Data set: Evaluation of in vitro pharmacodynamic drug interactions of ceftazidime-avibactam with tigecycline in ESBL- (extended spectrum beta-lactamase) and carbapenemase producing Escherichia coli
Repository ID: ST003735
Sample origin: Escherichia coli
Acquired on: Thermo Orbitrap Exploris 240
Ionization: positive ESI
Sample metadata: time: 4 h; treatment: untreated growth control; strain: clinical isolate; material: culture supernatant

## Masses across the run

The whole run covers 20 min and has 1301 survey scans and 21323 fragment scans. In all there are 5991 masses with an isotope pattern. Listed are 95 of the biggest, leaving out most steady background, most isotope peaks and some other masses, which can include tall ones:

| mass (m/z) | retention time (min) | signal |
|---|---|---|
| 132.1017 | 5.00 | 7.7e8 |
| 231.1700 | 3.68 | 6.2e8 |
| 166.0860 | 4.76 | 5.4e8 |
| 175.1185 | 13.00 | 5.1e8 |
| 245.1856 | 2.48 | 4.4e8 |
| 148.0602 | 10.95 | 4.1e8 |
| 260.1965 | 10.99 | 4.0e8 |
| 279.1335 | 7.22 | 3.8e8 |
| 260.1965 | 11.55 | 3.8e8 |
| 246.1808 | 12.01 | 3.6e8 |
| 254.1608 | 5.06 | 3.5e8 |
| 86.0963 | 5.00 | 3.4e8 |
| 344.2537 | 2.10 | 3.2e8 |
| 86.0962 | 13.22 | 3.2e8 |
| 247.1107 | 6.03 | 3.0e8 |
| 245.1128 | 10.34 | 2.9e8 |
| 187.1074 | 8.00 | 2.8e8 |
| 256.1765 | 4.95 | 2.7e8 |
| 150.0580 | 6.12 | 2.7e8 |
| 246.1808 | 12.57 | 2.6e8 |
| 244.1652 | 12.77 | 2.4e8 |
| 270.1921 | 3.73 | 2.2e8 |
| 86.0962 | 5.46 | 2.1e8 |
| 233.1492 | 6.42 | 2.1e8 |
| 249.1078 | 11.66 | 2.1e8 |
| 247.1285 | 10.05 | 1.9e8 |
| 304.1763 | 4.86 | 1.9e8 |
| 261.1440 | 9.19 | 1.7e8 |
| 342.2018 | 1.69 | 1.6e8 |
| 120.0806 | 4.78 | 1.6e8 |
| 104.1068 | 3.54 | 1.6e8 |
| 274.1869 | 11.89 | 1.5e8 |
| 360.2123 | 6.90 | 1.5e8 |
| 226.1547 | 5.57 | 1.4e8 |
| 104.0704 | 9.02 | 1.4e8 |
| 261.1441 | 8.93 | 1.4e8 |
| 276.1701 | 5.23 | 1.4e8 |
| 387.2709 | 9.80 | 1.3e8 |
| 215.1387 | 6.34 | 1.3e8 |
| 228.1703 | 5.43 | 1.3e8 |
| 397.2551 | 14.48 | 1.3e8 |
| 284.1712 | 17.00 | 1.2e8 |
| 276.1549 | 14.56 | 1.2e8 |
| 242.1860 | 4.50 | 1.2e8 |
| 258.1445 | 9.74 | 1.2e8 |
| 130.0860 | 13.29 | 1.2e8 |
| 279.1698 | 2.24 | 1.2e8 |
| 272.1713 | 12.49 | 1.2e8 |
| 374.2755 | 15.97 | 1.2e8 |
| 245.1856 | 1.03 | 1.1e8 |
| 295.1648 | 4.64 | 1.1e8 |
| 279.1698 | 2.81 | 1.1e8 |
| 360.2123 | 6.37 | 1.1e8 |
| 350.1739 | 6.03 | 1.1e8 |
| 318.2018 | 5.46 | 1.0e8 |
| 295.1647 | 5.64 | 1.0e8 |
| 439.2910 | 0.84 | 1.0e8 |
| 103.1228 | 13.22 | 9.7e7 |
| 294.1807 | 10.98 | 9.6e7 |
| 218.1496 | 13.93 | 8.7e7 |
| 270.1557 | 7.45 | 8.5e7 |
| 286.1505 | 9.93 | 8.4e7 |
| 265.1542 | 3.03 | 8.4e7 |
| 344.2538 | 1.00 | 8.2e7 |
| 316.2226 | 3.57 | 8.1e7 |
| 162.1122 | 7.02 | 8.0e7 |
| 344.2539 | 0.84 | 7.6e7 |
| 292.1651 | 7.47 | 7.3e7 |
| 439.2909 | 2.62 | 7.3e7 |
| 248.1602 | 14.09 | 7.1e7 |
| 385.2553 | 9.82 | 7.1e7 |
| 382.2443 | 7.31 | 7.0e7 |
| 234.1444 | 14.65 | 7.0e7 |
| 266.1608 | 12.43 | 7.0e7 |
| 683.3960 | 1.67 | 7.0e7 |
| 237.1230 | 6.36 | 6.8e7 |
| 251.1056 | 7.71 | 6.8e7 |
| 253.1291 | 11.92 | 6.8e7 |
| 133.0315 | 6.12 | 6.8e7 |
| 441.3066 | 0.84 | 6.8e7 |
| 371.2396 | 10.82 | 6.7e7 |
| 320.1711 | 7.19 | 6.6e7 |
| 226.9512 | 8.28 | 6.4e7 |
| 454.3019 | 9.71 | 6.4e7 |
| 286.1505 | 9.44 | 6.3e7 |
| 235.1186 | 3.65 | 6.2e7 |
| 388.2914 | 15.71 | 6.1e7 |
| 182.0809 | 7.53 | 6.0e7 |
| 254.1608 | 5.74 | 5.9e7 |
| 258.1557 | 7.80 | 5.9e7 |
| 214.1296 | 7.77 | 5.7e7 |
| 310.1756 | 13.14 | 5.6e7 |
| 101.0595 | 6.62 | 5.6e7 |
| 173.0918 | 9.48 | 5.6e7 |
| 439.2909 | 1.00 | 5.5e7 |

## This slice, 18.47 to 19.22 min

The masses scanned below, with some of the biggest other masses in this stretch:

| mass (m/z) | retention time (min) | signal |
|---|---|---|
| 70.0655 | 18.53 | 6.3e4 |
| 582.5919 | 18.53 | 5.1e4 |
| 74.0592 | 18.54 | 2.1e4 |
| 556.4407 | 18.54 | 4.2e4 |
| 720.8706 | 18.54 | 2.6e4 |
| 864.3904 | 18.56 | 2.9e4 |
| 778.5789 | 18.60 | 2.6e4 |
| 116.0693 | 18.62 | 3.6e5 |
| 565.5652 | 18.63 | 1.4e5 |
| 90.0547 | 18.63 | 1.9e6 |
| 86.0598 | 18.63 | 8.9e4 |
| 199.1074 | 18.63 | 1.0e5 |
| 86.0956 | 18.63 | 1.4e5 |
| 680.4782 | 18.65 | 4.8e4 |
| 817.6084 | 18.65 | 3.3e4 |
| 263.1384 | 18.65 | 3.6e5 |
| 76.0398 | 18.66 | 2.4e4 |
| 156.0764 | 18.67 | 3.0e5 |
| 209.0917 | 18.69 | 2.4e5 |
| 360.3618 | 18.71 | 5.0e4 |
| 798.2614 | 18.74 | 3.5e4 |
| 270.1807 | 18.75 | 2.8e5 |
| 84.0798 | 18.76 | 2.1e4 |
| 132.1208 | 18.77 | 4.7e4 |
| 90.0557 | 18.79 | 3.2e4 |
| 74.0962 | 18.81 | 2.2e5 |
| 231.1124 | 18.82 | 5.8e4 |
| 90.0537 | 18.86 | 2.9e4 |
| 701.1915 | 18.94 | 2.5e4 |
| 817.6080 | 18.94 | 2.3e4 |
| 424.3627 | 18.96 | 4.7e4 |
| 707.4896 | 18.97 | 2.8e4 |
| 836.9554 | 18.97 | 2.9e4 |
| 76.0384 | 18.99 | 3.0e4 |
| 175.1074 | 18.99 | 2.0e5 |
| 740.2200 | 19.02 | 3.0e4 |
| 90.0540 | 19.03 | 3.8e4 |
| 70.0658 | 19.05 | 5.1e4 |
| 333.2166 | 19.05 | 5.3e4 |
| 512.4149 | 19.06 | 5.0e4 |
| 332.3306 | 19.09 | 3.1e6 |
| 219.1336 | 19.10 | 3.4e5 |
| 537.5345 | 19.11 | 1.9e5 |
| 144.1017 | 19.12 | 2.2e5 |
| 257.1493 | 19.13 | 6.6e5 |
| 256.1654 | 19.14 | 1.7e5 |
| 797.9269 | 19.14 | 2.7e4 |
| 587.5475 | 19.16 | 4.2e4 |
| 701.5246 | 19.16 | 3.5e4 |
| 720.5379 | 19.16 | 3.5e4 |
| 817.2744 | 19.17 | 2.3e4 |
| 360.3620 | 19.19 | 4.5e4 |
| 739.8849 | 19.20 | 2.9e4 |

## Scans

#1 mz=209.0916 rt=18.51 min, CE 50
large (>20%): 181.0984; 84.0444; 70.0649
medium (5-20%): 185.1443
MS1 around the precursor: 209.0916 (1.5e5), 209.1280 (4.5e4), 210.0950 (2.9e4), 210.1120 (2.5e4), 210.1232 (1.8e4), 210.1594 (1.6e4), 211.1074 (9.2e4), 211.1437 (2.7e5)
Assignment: Composition C10H13N2O3+; not identified further. Likely class: Carboxylic acids and derivatives.
Annotated peaks: 84.0444: C4H6NO+; 70.0649: C4H8N+
Possible structures (probability): 21% 1,7-diazatricyclo[7.3.0.03,7]dodecane-2,6,8-trione, O=C1C2CCC(=O)N2C(=O)C2CCCN12 as [M+H]+; 10% Cyclo(Pro-Glu), O=C(O)CCC1NC(=O)C2CCCN2C1=O as [M+H-H2O]+; 6% PyroGlu-Pro, O=C1CCC(C(=O)N2CCCC2C(=O)O)N1 as [M+H-H2O]+; 63% something else

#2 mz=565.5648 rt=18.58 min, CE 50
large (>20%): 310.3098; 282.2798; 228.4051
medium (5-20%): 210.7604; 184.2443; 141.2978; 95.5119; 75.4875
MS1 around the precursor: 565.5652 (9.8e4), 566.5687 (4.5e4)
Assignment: Likely formula C36H72N2O2 ([M+H]+, ion C36H73N2O2+). A better scan would help confirm this.
Annotated peaks: 310.3098: C20H40NO+; 282.2798: C18H36NO+

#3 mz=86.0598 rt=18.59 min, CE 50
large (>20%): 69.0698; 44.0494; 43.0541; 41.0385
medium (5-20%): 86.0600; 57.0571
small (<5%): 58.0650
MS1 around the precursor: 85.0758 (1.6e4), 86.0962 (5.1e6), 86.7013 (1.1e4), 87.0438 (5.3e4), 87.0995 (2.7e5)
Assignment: Likely formula C4H7NO ([M+H]+, ion C4H8NO+). The spectrum may be mixed.
Annotated peaks: 86.0600: C4H8NO+ precursor; 58.0650: C3H8N+; 44.0494: C2H6N+; 43.0541: C3H7+; 41.0385: C3H5+
Possible structures for C4H7NO [M+H]+ (probability): 10% pyrrolidin-3-one, O=C1CCNC1; 3% 2-methylazetidin-3-one, CC1NCC1=O; 87% something else

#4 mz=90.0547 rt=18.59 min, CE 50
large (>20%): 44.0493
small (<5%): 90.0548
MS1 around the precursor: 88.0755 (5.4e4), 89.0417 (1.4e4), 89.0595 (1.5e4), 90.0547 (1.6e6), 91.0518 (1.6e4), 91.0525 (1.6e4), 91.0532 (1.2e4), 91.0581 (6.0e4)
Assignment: Tentatively Alanine, CC(N)C(=O)O (C3H7NO2, [M+H]+).
Annotated peaks: 90.0548: C3H8NO2+ precursor; 44.0493: C2H6N+
Possible structures for C3H7NO2 [M+H]+ (probability): 51% Alanine, CC(N)C(=O)O; 13% Sarcosine, CNCC(=O)O; 36% something else

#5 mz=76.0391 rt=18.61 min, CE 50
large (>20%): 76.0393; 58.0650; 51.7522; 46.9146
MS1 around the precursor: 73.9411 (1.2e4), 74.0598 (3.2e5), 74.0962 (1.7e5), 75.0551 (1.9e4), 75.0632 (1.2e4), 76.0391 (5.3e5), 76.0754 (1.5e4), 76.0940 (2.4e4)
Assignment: Tentative composition C2H6NO2+. A better scan would help confirm this.

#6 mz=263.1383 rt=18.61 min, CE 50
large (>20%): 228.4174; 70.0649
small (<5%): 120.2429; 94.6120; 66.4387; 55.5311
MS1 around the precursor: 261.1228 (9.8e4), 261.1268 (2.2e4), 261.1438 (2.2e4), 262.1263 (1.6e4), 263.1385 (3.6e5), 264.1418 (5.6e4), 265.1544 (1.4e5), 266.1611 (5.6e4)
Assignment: Likely formula C14H18N2O3 ([M+H]+, ion C14H19N2O3+). A better scan would help confirm this.
Annotated peaks: 70.0649: C4H8N+
Possible structures for C14H18N2O3 [M+H]+ (probability): 10% Prolylyphenylalanine, O=C(O)C(Cc1ccccc1)NC(=O)C1CCCN1; 90% something else

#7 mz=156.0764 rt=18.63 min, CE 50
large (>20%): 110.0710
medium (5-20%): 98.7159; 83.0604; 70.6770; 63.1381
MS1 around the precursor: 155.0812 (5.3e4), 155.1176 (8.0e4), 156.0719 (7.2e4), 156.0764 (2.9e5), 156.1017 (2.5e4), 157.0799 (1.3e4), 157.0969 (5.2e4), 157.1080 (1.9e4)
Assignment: Tentatively histidine, NC(Cc1c[nH]cn1)C(=O)O (C6H9N3O2, [M+H]+).
Annotated peaks: 110.0710: C5H8N3+; 83.0604: C4H7N2+
Possible structures for C6H9N3O2 [M+H]+ (probability): 55% histidine, NC(Cc1c[nH]cn1)C(=O)O; 45% something else

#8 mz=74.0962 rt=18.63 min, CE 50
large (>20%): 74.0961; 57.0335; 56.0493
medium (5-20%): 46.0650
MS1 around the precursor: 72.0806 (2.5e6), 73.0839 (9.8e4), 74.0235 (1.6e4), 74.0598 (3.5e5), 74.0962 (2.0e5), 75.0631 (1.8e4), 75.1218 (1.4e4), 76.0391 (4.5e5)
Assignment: Likely formula C4H11N ([M+H]+, ion C4H12N+). The spectrum may be mixed.

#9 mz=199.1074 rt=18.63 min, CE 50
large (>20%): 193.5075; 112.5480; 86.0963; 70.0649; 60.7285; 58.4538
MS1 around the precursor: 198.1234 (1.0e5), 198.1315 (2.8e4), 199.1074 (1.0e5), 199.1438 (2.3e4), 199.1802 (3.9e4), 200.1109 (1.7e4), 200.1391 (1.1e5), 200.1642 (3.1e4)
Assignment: Composition C9H15N2O3+; not identified further. Much of the strong signal is not assigned to this ion.

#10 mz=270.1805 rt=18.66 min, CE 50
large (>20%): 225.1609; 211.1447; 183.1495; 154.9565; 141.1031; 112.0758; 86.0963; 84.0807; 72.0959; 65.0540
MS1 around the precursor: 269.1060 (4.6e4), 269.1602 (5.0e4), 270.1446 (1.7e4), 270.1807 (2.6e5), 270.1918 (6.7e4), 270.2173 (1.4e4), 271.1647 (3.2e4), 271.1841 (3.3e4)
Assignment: Composition C13H24N3O3+; not identified further. Likely class: Carboxylic acids and derivatives.
Annotated peaks: 211.1447: C11H19N2O2+; 183.1495: C10H19N2O+; 141.1031: C7H13N2O+; 112.0758: C6H10NO+; 86.0963: C5H12N+; 84.0807: C5H10N+

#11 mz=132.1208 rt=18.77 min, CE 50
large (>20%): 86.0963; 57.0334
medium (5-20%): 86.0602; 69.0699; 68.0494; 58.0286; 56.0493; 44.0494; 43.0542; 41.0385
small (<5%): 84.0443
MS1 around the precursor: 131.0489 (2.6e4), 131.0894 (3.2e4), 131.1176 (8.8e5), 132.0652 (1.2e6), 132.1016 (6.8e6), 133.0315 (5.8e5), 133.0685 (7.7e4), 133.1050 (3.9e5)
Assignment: Likely formula C6H14N2O ([M+H]+, ion C6H15N2O+). The selected precursor is its M+1 isotope peak. The spectrum may be mixed.

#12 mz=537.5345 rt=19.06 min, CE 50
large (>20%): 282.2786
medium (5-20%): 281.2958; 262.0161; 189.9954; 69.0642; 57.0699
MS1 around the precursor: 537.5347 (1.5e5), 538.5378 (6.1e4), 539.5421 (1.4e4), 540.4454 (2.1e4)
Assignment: Composition C34H69N2O2+; not identified further. Likely class: Fatty Acyls.
Annotated peaks: 282.2786: C18H36NO+; 281.2958: C18H37N2+; 57.0699: C4H9+

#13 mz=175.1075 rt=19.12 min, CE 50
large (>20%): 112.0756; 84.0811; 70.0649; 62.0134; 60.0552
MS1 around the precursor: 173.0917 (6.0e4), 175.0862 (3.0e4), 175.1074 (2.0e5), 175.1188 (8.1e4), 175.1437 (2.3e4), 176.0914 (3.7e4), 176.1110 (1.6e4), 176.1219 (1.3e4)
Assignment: Likely formula C7H14N2O3 ([M+H]+, ion C7H15N2O3+). Likely class: Carboxylic acids and derivatives.
Annotated peaks: 112.0756: C6H10NO+; 84.0811: C5H10N+; 70.0649: C4H8N+
Possible structures for C7H14N2O3 [M+H]+ (probability): 42% N-epsilon-Formyl-L-lysine, NC(CCCCNC=O)C(=O)O; 3% CC(CCNC=O)C(N)C(=O)O (in silico); 55% something else

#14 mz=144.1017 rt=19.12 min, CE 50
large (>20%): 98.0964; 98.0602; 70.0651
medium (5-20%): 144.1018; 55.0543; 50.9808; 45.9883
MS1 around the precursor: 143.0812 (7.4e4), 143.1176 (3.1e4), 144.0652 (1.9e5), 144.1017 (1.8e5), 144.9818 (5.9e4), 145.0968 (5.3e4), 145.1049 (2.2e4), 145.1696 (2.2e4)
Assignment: Composition C7H14NO2+; not identified further.
Annotated peaks: 144.1018: C7H14NO2+ precursor; 98.0964: C6H12N+; 98.0602: C5H8NO+; 70.0651: C4H8N+; 55.0543: C4H7+

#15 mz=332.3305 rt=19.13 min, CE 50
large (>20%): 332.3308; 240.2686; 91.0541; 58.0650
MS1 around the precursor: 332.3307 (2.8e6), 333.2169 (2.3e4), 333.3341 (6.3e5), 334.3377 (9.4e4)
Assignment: Benzyl-dimethyl-tetradecylammonium, CCCCCCCCCCCCCC[N+](C)(C)Cc1ccccc1 or a close isomer (C23H42N, [M]+). Likely class: Benzene and substituted derivatives.
Annotated peaks: 332.3308: C23H42N+ precursor; 240.2686: C16H34N+; 91.0541: C7H7+; 58.0650: C3H8N+

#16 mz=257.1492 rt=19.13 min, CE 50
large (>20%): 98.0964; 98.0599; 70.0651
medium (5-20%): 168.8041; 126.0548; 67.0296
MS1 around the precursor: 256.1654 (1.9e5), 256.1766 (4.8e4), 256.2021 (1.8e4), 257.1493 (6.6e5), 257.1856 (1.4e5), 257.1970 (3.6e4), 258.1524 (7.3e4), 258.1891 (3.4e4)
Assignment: Likely formula C12H20N2O4 ([M+H]+, ion C12H21N2O4+). Likely class: Carboxylic acids and derivatives.
Annotated peaks: 126.0548: C6H8NO2+; 98.0964: C6H12N+; 98.0599: C5H8NO+; 70.0651: C4H8N+; 67.0296: C3H3N2+
Possible structures for C12H20N2O4 [M+H]+ (probability): 10% CCC(C)C(NC(=O)CN1CCCC1=O)C(=O)O; 6% CC(C)CC(NC(=O)C1CCCN1C=O)C(=O)O (in silico); 5% CCC(C)C(NC(=O)C1CCCN1C=O)C(=O)O (in silico); 3% CC(C)CC(NC(=O)CN1CCCC1=O)C(=O)O; 76% something else

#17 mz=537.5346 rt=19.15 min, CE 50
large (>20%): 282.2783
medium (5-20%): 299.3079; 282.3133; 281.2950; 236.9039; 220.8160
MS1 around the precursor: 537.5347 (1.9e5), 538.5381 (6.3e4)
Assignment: Likely formula C34H68N2O2 ([M+H]+, ion C34H69N2O2+). Likely class: Fatty Acyls.
Annotated peaks: 282.2783: C18H36NO+; 281.2950: C18H37N2+
Possible structures for C34H68N2O2 [M+H]+ (probability): 55% N-[2-(hexadecanoylamino)ethyl]hexadecanamide, CCCCCCCCCCCCCCCC(=O)NCCNC(=O)CCCCCCCCCCCCCCC; 4% 2-hexyl-N-[2-(2-hexyldecanoylamino)ethyl]decanamide, CCCCCCCCC(CCCCCC)C(=O)NCCNC(=O)C(CCCCCC)CCCCCCCC; 41% something else

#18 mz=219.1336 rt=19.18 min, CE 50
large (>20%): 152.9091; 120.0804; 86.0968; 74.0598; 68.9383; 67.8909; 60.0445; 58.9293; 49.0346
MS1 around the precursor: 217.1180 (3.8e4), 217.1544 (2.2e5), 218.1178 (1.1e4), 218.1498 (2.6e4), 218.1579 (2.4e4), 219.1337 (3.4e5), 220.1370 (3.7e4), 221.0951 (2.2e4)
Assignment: Likely formula C9H18N2O4 ([M+H]+, ion C9H19N2O4+). Likely class: Carboxylic acids and derivatives.
Annotated peaks: 120.0804: C8H10N+; 86.0968: C5H12N+; 74.0598: C3H8NO+; 60.0445: C2H6NO+

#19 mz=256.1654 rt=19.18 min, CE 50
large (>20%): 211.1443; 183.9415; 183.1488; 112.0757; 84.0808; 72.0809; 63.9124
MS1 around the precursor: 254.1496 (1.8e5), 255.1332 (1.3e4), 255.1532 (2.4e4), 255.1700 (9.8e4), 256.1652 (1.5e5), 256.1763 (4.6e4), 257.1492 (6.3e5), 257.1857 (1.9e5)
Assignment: Composition C12H22N3O3+; not identified further. Likely class: Carboxylic acids and derivatives.
Annotated peaks: 211.1443: C11H19N2O2+; 183.1488: C10H19N2O+; 112.0757: C6H10NO+; 84.0808: C5H10N+; 72.0809: C4H10N+

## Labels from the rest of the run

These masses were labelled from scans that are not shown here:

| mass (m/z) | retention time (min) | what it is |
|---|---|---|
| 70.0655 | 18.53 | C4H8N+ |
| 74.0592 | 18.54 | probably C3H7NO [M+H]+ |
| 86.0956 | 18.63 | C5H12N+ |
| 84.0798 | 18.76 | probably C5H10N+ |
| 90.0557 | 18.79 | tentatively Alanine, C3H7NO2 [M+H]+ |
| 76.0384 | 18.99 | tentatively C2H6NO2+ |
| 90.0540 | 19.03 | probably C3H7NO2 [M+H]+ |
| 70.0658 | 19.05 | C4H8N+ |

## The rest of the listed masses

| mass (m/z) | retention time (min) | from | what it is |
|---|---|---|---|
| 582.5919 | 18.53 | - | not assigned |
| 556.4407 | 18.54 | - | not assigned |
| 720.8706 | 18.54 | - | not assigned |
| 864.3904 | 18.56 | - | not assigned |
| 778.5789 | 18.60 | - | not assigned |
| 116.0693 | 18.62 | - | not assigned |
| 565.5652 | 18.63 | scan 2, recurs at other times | probably C36H72N2O2 [M+H]+ (perhaps background, or a peak's tail) |
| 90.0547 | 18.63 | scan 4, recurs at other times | tentatively Alanine, C3H7NO2 [M+H]+ (perhaps background, or a peak's tail) |
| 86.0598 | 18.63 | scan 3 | probably C4H7NO [M+H]+ (the spectrum may be mixed) |
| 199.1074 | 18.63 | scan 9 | probably C9H15N2O3+ (the spectrum may be mixed) |
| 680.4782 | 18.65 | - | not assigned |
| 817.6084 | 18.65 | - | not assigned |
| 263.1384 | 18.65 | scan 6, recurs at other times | probably C14H18N2O3 [M+H]+ (perhaps background, or a peak's tail) |
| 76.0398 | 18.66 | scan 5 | tentatively C2H6NO2+ |
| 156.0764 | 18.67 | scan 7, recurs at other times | tentatively histidine, C6H9N3O2 [M+H]+ (perhaps background, or a peak's tail) |
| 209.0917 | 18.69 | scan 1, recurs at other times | C10H13N2O3+ (perhaps background, or a peak's tail) |
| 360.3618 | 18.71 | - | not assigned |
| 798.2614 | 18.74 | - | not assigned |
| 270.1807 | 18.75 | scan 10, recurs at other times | C13H24N3O3+ (perhaps background, or a peak's tail) |
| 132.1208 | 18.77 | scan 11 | perhaps an isotope peak of C6H15N2O+ |
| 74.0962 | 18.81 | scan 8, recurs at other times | probably C4H11N [M+H]+ (the spectrum may be mixed) (perhaps background, or a peak's tail) |
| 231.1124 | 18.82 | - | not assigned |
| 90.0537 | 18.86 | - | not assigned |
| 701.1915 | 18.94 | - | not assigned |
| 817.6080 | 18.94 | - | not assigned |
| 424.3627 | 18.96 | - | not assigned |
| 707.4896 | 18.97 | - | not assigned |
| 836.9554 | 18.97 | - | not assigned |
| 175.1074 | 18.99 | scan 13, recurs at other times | probably C7H14N2O3 [M+H]+ (perhaps background, or a peak's tail) |
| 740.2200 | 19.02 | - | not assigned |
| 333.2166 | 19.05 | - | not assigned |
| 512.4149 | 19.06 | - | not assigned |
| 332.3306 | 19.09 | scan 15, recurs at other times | Benzyl-dimethyl-tetradecylammonium or an isomer, C23H42N [M]+, usually a lab contaminant (perhaps background, or a peak's tail) |
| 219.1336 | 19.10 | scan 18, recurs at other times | probably C9H18N2O4 [M+H]+ (perhaps background, or a peak's tail) |
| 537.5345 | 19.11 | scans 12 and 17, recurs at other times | probably C34H68N2O2 [M+H]+ (perhaps background, or a peak's tail) |
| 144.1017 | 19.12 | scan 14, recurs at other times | C7H14NO2+ (perhaps background, or a peak's tail) |
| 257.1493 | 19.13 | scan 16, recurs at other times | probably C12H20N2O4 [M+H]+ (perhaps background, or a peak's tail) |
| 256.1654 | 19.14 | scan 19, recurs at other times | C12H22N3O3+ (perhaps background, or a peak's tail) |
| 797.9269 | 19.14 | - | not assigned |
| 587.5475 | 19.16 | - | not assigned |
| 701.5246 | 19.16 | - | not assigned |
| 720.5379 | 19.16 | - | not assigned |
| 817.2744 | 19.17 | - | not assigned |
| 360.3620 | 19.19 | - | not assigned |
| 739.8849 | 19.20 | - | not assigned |